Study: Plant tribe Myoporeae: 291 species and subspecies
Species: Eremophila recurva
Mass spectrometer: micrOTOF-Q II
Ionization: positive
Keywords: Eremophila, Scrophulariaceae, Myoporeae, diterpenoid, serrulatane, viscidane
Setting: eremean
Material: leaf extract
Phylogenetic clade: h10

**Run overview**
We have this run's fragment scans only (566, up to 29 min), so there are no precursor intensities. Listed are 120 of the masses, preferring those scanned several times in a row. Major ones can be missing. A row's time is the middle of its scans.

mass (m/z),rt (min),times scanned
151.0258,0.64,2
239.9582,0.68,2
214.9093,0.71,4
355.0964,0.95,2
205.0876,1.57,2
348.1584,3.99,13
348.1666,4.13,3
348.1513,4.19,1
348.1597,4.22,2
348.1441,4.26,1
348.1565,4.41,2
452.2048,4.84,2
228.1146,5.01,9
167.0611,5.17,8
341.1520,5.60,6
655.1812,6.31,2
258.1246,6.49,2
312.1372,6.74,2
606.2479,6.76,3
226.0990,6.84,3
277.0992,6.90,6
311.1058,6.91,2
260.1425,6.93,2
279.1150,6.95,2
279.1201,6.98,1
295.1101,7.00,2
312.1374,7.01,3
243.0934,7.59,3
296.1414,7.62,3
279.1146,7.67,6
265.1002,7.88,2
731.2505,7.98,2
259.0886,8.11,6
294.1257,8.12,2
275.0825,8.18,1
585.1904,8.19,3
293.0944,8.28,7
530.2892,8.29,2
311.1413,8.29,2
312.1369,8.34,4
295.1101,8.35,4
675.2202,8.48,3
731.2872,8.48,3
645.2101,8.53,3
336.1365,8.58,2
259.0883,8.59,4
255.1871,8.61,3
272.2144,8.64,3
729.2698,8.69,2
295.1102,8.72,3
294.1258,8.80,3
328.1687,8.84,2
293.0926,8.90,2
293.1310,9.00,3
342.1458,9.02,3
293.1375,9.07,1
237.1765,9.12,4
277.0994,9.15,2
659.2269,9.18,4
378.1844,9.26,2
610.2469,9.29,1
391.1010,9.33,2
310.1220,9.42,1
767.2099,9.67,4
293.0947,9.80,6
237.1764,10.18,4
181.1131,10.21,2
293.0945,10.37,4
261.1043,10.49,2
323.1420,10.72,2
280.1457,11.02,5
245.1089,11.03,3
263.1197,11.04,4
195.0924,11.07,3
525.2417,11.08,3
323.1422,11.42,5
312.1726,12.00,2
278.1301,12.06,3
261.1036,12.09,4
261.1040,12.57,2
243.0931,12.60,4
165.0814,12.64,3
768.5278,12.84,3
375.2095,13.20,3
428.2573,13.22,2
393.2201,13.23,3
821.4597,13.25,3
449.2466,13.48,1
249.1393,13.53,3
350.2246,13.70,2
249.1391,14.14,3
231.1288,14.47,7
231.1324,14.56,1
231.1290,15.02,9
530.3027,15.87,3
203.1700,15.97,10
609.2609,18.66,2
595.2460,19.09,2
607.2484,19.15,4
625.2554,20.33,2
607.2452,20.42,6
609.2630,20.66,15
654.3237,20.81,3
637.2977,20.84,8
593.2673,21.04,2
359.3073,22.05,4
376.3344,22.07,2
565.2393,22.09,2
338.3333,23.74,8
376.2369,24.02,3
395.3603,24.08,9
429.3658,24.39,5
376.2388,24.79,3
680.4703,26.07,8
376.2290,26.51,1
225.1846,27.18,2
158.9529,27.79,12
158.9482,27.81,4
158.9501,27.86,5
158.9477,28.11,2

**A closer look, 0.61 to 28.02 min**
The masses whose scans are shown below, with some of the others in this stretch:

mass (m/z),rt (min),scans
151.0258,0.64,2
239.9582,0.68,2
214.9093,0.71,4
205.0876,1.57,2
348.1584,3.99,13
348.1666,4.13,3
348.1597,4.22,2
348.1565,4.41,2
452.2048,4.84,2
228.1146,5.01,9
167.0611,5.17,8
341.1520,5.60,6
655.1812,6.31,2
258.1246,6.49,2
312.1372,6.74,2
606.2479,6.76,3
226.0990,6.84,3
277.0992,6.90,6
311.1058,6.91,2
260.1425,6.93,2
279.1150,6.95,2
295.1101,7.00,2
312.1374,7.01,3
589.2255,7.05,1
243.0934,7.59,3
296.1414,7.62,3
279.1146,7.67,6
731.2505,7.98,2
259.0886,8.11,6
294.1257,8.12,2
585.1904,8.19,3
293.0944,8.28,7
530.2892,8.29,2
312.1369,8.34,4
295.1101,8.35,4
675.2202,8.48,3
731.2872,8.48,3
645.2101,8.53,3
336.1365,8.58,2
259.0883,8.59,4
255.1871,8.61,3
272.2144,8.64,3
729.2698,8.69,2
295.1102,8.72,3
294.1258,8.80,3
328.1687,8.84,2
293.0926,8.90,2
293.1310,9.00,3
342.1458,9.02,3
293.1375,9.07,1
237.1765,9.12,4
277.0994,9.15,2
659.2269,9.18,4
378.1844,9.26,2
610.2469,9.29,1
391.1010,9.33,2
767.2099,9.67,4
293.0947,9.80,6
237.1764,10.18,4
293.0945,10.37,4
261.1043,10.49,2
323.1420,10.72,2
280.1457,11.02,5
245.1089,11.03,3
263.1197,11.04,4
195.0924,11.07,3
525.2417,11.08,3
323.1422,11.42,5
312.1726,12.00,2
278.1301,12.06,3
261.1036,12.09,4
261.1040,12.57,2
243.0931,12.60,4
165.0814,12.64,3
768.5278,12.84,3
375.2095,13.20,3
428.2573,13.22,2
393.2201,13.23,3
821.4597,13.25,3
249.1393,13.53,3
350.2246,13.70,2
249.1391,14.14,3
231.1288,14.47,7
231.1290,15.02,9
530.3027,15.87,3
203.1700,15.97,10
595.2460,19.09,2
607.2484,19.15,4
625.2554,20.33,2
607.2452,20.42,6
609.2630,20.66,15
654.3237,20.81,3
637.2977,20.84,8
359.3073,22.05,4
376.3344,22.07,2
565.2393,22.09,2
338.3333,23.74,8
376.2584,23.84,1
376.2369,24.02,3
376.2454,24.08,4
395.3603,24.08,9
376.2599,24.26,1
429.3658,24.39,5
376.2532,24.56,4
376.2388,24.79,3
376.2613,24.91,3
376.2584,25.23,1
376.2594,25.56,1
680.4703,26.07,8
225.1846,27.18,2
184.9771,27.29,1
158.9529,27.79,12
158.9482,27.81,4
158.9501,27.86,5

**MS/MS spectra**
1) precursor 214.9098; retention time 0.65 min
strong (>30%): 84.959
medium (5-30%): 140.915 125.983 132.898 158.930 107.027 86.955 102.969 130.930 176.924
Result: Reads as inorganic or metal-containing ion. (p = 0.80)

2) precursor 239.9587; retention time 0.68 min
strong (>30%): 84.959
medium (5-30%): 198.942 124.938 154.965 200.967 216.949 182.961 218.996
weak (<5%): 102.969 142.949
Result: Reads as inorganic or metal-containing ion. (p = 0.80)

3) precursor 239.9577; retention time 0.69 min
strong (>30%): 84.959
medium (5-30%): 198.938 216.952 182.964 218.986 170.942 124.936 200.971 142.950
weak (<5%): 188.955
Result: Reads as inorganic or metal-containing ion. (p = 0.80)

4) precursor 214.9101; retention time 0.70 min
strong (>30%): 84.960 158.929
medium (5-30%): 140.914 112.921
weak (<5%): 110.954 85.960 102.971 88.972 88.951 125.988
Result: Reads as inorganic or metal-containing ion. (p = 0.80)

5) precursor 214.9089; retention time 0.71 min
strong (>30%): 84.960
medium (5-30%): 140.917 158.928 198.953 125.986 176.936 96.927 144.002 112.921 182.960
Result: Reads as inorganic or metal-containing ion. (p = 0.80)

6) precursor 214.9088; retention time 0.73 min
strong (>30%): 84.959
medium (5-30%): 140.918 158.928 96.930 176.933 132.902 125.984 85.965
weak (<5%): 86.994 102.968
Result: Reads as inorganic or metal-containing ion. (p = 0.80)

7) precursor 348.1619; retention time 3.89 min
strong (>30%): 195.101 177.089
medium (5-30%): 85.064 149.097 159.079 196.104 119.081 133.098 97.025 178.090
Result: Ion C15H26NO8+, likely [M+NH4]+ of C15H22O8; structure open. This scan alone may not settle the call. (p = 0.86)

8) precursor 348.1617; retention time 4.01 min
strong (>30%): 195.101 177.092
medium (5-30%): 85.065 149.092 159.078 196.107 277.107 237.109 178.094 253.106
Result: Ion C15H26NO8+, likely [M+NH4]+ of C15H22O8; structure open. This scan alone may not settle the call. (p = 0.85)

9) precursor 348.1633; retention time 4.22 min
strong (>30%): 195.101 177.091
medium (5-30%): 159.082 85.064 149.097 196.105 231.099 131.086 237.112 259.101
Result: Ion C15H26NO8+, likely [M+NH4]+ of C15H22O8; structure open. (p = 0.89)

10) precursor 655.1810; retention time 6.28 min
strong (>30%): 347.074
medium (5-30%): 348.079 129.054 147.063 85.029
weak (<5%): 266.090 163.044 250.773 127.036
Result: Ion formula probably C29H35O17+. This scan alone may not settle the call. (p = 0.90)

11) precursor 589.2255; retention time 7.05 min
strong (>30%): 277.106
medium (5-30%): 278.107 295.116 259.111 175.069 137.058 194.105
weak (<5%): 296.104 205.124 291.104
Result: Fragments: 295.116 C15H19O6+, 277.106 C15H17O5+, 259.111 C19H15O+, 205.124 C13H17O2+. Ion formula probably C30H37O12+. (p = 0.52)

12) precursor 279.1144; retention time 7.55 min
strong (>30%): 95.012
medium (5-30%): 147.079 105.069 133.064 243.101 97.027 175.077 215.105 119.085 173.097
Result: Probably not a sample metabolite as such: calcium adduct ion, CaC13H21NO3+. (p = 0.53)

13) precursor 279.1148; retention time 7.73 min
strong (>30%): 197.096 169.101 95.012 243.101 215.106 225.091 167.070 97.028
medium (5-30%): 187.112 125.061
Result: Probably not a sample metabolite as such: calcium adduct ion, CaC13H21NO3+. (p = 0.53)

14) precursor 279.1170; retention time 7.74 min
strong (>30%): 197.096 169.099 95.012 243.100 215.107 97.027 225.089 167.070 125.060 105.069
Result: Probably not a sample metabolite as such: calcium adduct ion, CaC13H21NO3+. (p = 0.53)

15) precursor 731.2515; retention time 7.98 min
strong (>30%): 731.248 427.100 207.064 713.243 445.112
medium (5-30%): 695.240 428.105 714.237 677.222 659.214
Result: Neutral losses: H2O to 713.243, 3 H2O to 677.222. Ion formula probably C36H43O16+. (p = 0.53)

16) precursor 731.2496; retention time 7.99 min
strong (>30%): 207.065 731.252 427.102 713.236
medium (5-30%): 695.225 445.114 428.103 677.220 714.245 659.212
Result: Neutral losses: H2O to 713.236, 2 H2O to 695.225, 3 H2O to 677.220. Peaks explained: 427.102 C22H19O9+, 207.065 C11H11O4+. Ion formula probably C36H43O16+. (p = 0.53)

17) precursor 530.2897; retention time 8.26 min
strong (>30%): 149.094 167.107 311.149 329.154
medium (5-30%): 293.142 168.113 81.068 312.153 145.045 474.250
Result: Tentatively Cuniloside, CC(C)(O)C1CC=C(C(=O)OCC2OC(OC(=O)C3=CCC(C(C)(C)O)CC3)C(O)C(O)C2O)CC1 or a related isomer (C26H40O10, [M+NH4]+). This scan alone may not settle the call. (p = 0.56).
Ranked candidates for C26H40O10 [M+NH4]+:
- 0.27 Cuniloside, CC(C)(O)C1CC=C(C(=O)OCC2OC(OC(=O)C3=CCC(C(C)(C)O)CC3)C(O)C(O)C2O)CC1
- 0.04 C=CC(C)(O)CCC=C(C)C(=O)OC1OC(COC(=O)C2=CCC(C(C)(C)O)CC2)C(O)C(O)C1O
- 0.69 not listed

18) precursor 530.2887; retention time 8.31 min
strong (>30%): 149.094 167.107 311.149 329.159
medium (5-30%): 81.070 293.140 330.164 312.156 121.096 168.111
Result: Ion C26H44NO10+, likely [M+NH4]+ of C26H40O10; structure open. This scan alone may not settle the call. (p = 0.70).
Ranked candidates for C26H40O10 [M+NH4]+:
- 0.21 Cuniloside, CC(C)(O)C1CC=C(C(=O)OCC2OC(OC(=O)C3=CCC(C(C)(C)O)CC3)C(O)C(O)C2O)CC1
- 0.03 C=CC(C)(O)CCC=C(C)C(=O)OC1OC(COC(=O)C2=CCC(C(C)(C)O)CC2)C(O)C(O)C1O
- 0.76 not listed

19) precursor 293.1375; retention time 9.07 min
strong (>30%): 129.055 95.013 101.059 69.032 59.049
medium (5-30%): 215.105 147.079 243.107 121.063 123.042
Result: Neutral losses: C6H10O4 to 147.079. Fragments: 129.055 C6H9O3+, 101.059 C5H9O2+, 95.013 C5H3O2+, 69.032 C4H5O+. Ion formula probably C16H21O5+. (p = 0.78)

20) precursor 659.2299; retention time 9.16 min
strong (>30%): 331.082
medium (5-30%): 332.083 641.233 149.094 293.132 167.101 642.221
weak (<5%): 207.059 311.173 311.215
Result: Ion C33H39O14+, likely [M+H]+ of C33H38O14; structure open. (p = 0.82)

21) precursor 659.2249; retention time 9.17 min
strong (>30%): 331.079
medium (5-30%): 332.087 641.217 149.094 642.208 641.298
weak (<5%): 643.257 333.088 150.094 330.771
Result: Neutral losses: H2O to 641.217. Fragments: 641.217 C33H37O13+, 331.079 C17H15O7+, 149.094 C10H13O+. Ion C33H39O14+, likely [M+H]+ of C33H38O14; structure open. (p = 0.84)

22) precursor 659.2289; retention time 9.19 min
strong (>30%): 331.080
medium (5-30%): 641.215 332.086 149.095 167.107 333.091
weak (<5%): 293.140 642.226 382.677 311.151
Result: Neutral losses: H2O to 641.215. Ion C33H39O14+, likely [M+H]+ of C33H38O14; structure open. (p = 0.86)

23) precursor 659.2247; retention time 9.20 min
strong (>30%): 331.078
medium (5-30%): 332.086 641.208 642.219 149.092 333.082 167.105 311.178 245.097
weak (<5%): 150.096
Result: Ion C33H39O14+, likely [M+H]+ of C33H38O14; structure open. This scan alone may not settle the call. (p = 0.77)

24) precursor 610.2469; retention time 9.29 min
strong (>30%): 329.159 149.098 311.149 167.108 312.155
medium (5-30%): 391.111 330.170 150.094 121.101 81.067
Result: Assigned ions: 167.108 C10H15O2+, 150.094 C6H16NOS+, 121.101 C9H13+. Ion formula probably C26H44NO13S+. (p = 0.56)

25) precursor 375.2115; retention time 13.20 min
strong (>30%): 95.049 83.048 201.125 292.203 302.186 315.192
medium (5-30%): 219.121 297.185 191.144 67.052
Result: Neutral losses: C2H4O2 to 315.192. Tentatively Forskolin, C=CC1(C)CC(=O)C2(O)C(C)(O1)C(OC(C)=O)C(O)C1C(C)(C)CCC(O)C12C or a related isomer (C22H34O7, [M+H-2H2O]+). (p = 0.63). Likely class: Prenol lipids. This scan alone may not settle the call.
Ranked candidates:
- 0.31 Forskolin, C=CC1(C)CC(=O)C2(O)C(C)(O1)C(OC(C)=O)C(O)C1C(C)(C)CCC(O)C12C as [M+H-2H2O]+
- 0.11 C=CC1(C)CC(=O)C2(O)C(C)(O1)C(OC(C)=O)C=C1C(C)(C)CCC(O)C12C as [M+H-H2O]+
- 0.09 Isoforskolin, C=CC1(C)CC(=O)C2(O)C(C)(O1)C(O)C(OC(C)=O)C1C(C)(C)CCC(O)C12C as [M+H-2H2O]+
- 0.49 not listed

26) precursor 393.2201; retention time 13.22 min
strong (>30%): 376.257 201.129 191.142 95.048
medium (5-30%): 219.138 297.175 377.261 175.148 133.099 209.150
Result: Ion formula probably C29H29O+. May be an in-source fragment. Much of the strong signal is not assigned to this ion.

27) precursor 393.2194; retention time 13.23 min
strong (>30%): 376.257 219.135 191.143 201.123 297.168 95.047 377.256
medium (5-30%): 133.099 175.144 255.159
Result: Ion formula probably C24H29N2O3+. The call may need more than this one scan. Much of the strong signal is not assigned to this ion.

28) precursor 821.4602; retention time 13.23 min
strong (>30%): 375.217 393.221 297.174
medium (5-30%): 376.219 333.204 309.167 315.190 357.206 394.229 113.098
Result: Elutes with scan 25, and the two masses fit one molecule, C22H34O7, as [M+H-2H2O]+ there and [2M+H]+ here. The ion is then C44H69O14+.

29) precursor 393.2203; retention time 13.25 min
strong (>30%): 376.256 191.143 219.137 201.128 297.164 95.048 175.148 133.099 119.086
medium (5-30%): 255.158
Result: Ion formula probably C29H29O+. May be an in-source fragment. (p = 0.73)

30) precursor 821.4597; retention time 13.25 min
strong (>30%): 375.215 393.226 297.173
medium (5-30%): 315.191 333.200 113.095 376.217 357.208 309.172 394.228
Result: Comes out with scan 25, and the two masses fit one molecule, C22H34O7, as [M+H-2H2O]+ there and [2M+H]+ here. That would make the ion C44H69O14+.

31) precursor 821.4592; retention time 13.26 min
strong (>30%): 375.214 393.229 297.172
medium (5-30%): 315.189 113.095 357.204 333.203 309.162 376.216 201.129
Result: Elutes with scan 25, and the two masses fit one molecule, C22H34O7, as [M+H-2H2O]+ there and [2M+H]+ here. The ion is then C44H69O14+.

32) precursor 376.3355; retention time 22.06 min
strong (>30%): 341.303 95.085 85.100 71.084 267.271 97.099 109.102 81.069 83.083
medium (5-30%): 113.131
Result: Assigned product ions: 341.303 C21H41O3+, 95.085 C7H11+, 85.100 C6H13+. Tentatively the lipid MG 18:0 (C21H42O4, [M+NH4]+). (p = 0.50)

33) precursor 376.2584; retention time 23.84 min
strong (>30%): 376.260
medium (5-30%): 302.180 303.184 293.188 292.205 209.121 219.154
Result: Ion formula probably C21H34N3O3+. This scan alone may not settle the call.

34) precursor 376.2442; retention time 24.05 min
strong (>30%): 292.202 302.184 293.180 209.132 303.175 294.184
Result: Ion formula probably C22H34NO4+. This scan alone may not settle the call. (p = 0.71).
Ranked candidates for C22H33NO4 [M+H]+:
- 0.13 Neotuberostemonine, CCC1C2CCCCN3C(C4CC(C)C(=O)O4)CC(C4C(C)C(=O)OC14)C23
- 0.87 not listed

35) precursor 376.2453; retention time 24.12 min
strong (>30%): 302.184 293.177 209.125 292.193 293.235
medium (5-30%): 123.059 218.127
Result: Ion formula probably C22H34NO4+. This scan alone may not settle the call. (p = 0.71).
Ranked candidates for C22H33NO4 [M+H]+:
- 0.13 Neotuberostemonine, CCC1C2CCCCN3C(C4CC(C)C(=O)O4)CC(C4C(C)C(=O)OC14)C23
- 0.87 not listed

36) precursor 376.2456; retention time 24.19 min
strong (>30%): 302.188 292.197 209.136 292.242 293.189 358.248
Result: Ion formula probably C22H34NO4+. This scan alone may not settle the call. (p = 0.70).
Ranked candidates for C22H33NO4 [M+H]+:
- 0.13 Neotuberostemonine, CCC1C2CCCCN3C(C4CC(C)C(=O)O4)CC(C4C(C)C(=O)OC14)C23
- 0.87 not listed

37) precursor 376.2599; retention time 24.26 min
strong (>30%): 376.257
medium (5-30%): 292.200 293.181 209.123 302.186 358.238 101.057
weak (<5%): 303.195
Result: Tentatively CC(C)(C)C(=O)Nc1cc(NC(=O)C(C)(C)C)cc(NC(=O)C(C)(C)C)c1 (C21H33N3O3, [M+H]+). This scan alone may not settle the call. (p = 0.69).
Ranked candidates for C21H33N3O3 [M+H]+:
- 0.69 CC(C)(C)C(=O)Nc1cc(NC(=O)C(C)(C)C)cc(NC(=O)C(C)(C)C)c1
- 0.31 not listed

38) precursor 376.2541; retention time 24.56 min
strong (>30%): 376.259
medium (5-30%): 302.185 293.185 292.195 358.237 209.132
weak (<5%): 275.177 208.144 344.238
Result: Ion formula probably C21H34N3O3+. This scan alone may not settle the call. (p = 0.69).
Ranked candidates for C21H33N3O3 [M+H]+:
- 0.44 CC(C)(C)C(=O)Nc1cc(NC(=O)C(C)(C)C)cc(NC(=O)C(C)(C)C)c1
- 0.56 not listed

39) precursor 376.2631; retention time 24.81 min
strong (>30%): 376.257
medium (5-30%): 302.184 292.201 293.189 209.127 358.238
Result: Tentatively CC(C)(C)C(=O)Nc1cc(NC(=O)C(C)(C)C)cc(NC(=O)C(C)(C)C)c1 or a related isomer (C21H33N3O3, [M+H]+). (p = 0.51).
Ranked candidates for C21H33N3O3 [M+H]+:
- 0.26 CC(C)(C)C(=O)Nc1cc(NC(=O)C(C)(C)C)cc(NC(=O)C(C)(C)C)c1
- 0.07 N-[3,5-bis(2-methylbutanoylamino)phenyl]-2-methylbutanamide, CCC(C)C(=O)Nc1cc(NC(=O)C(C)CC)cc(NC(=O)C(C)CC)c1
- 0.04 CC(C)(C)C(=O)Nc1ccc(NC(=O)C(C)(C)C)c(NC(=O)C(C)(C)C)c1
- 0.04 N-[3,5-bis(3-methylbutanoylamino)phenyl]-3-methylbutanamide, CC(C)CC(=O)Nc1cc(NC(=O)CC(C)C)cc(NC(=O)CC(C)C)c1
- 0.59 not listed

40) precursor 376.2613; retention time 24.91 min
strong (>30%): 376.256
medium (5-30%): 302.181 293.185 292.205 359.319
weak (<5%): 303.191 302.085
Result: Ion formula probably C21H34N3O3+. This scan alone may not settle the call.

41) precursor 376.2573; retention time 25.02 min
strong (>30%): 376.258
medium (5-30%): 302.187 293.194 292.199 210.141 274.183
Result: Tentatively CC(C)(C)C(=O)Nc1cc(NC(=O)C(C)(C)C)cc(NC(=O)C(C)(C)C)c1 (C21H33N3O3, [M+H]+). (p = 0.63). Likely class: Benzene and substituted derivatives. This scan alone may not settle the call.
Ranked candidates for C21H33N3O3 [M+H]+:
- 0.63 CC(C)(C)C(=O)Nc1cc(NC(=O)C(C)(C)C)cc(NC(=O)C(C)(C)C)c1
- 0.37 not listed

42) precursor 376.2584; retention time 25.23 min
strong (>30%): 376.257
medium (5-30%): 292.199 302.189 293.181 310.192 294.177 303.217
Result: Tentatively CC(C)(C)C(=O)Nc1cc(NC(=O)C(C)(C)C)cc(NC(=O)C(C)(C)C)c1 (C21H33N3O3, [M+H]+). This scan alone may not settle the call. (p = 0.63).
Ranked candidates for C21H33N3O3 [M+H]+:
- 0.63 CC(C)(C)C(=O)Nc1cc(NC(=O)C(C)(C)C)cc(NC(=O)C(C)(C)C)c1
- 0.37 not listed

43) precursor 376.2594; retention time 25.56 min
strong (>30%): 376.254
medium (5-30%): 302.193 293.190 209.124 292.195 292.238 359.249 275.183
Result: Ion formula probably C21H34N3O3+.

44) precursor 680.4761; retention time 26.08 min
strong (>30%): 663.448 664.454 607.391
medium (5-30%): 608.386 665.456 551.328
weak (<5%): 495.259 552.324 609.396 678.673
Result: Neutral losses: NH3 to 663.448. Ion formula probably C42H67NO4P+. This ion alone may not settle the call. (p = 0.51)

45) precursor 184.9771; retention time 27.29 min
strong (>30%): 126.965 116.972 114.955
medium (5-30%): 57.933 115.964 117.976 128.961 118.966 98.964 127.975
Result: Reads as inorganic or metal-containing ion. (p = 0.80)

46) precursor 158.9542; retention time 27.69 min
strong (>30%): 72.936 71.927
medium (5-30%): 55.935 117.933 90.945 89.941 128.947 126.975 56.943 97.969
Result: Reads as inorganic or metal-containing ion. (p = 0.80)

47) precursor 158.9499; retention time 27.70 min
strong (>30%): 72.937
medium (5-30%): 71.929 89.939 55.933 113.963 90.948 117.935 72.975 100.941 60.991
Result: Reads as inorganic or metal-containing ion. (p = 0.80)

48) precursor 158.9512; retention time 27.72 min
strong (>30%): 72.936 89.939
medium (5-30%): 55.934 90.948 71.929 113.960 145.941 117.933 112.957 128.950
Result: Reads as inorganic or metal-containing ion. (p = 0.80)

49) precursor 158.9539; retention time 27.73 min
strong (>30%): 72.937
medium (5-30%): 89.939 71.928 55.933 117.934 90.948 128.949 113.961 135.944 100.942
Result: Reads as inorganic or metal-containing ion. (p = 0.80)

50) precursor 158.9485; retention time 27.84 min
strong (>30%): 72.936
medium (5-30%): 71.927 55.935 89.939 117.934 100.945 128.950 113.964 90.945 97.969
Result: Reads as inorganic or metal-containing ion. (p = 0.80)

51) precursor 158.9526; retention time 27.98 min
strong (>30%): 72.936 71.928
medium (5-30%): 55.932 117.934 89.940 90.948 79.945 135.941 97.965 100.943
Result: Reads as inorganic or metal-containing ion. (p = 0.80)

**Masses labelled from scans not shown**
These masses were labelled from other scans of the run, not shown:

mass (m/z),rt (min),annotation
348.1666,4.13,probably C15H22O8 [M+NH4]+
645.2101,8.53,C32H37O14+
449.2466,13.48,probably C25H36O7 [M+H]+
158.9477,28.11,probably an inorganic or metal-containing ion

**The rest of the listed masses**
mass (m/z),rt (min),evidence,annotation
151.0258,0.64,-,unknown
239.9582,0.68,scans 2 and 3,probably an inorganic or metal-containing ion
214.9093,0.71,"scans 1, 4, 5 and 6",probably an inorganic or metal-containing ion
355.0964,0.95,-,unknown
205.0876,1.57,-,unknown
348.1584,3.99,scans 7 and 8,probably C15H22O8 [M+NH4]+
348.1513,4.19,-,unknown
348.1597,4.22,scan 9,probably C15H22O8 [M+NH4]+
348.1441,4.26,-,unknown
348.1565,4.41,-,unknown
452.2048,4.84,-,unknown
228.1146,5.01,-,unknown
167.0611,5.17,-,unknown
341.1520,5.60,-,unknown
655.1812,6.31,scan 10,tentatively C29H35O17+
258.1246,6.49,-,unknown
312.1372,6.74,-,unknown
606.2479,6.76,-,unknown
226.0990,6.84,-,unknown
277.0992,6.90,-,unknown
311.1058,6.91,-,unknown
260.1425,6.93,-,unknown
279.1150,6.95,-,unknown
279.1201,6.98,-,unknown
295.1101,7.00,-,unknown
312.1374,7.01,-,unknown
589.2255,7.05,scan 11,tentatively C30H37O12+
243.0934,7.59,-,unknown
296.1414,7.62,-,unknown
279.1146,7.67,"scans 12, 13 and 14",probably a calcium adduct ion
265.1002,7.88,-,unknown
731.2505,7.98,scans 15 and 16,tentatively C36H43O16+
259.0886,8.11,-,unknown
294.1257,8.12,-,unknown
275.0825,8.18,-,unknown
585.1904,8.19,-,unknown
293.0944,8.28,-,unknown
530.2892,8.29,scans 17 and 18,"tentatively Cuniloside or an isomer, C26H40O10 [M+NH4]+"
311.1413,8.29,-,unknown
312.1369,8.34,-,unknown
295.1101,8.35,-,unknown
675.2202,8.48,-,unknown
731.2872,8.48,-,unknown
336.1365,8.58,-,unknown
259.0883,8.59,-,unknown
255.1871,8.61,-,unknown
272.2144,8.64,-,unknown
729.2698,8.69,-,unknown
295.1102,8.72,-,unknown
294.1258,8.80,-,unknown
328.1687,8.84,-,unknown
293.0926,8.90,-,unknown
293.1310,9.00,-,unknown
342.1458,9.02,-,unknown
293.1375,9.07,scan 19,tentatively C16H21O5+
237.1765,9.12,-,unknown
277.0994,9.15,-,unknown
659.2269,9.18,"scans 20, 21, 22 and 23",probably C33H38O14 [M+H]+
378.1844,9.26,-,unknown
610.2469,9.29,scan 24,tentatively C26H44NO13S+
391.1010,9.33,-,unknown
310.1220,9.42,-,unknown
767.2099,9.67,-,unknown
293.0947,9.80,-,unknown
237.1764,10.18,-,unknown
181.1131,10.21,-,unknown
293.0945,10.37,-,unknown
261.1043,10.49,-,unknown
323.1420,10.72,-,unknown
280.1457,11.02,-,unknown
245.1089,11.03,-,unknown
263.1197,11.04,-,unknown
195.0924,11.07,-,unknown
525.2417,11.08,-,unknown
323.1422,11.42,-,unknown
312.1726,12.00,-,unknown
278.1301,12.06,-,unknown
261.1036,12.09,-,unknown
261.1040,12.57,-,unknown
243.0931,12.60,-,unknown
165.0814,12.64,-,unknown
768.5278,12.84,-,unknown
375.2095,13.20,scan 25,"tentatively Forskolin or an isomer, C22H34O7 [M+H-2H2O]+"
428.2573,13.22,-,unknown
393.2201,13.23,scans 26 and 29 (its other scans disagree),tentatively C29H29O+ (the spectrum may be mixed)
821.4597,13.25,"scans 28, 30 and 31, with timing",probably [2M+H]+ of the molecule that gives 375.2095 (tentatively Forskolin or an isomer)
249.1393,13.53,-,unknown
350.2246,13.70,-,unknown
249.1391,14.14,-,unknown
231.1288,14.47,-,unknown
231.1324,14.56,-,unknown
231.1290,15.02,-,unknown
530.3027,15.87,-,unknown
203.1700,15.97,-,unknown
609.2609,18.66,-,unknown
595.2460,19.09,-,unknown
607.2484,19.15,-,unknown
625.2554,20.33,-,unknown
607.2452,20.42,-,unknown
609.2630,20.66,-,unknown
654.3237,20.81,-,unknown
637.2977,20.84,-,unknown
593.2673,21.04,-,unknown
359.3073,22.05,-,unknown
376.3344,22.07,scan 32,"tentatively MG 18:0, C21H42O4 [M+NH4]+"
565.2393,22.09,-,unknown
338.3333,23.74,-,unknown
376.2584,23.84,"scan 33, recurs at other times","tentatively C21H34N3O3+ (perhaps background, or a peak's tail)"
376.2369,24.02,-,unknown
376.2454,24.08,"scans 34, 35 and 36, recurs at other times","tentatively C22H34NO4+ (perhaps background, or a peak's tail)"
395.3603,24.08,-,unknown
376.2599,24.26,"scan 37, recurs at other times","tentatively CC(C)(C)C(=O)Nc1cc(NC(=O)C(C)(C)C)cc(NC(=O)C(C)(C)C)c1, C21H33N3O3 [M+H]+, usually a lab contaminant (perhaps background, or a peak's tail)"
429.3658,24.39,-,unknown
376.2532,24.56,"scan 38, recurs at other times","tentatively C21H34N3O3+ (perhaps background, or a peak's tail)"
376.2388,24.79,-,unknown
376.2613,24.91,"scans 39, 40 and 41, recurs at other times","tentatively CC(C)(C)C(=O)Nc1cc(NC(=O)C(C)(C)C)cc(NC(=O)C(C)(C)C)c1 or an isomer, C21H33N3O3 [M+H]+, usually a lab contaminant (perhaps background, or a peak's tail)"
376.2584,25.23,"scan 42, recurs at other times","tentatively CC(C)(C)C(=O)Nc1cc(NC(=O)C(C)(C)C)cc(NC(=O)C(C)(C)C)c1, C21H33N3O3 [M+H]+, usually a lab contaminant (perhaps background, or a peak's tail)"
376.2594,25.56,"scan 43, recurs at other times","tentatively C21H34N3O3+ (perhaps background, or a peak's tail)"
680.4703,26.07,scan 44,tentatively C42H67NO4P+
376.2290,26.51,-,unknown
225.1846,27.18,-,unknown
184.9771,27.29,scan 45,probably an inorganic or metal-containing ion
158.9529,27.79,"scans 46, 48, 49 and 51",probably an inorganic or metal-containing ion
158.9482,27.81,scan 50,probably an inorganic or metal-containing ion
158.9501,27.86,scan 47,probably an inorganic or metal-containing ion

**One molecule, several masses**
- At 13.20 min, 2 masses probably come from one molecule, tentatively Forskolin or an isomer (C22H34O7): 375.2095 [M+H-2H2O]+ and 821.4597 [2M+H]+.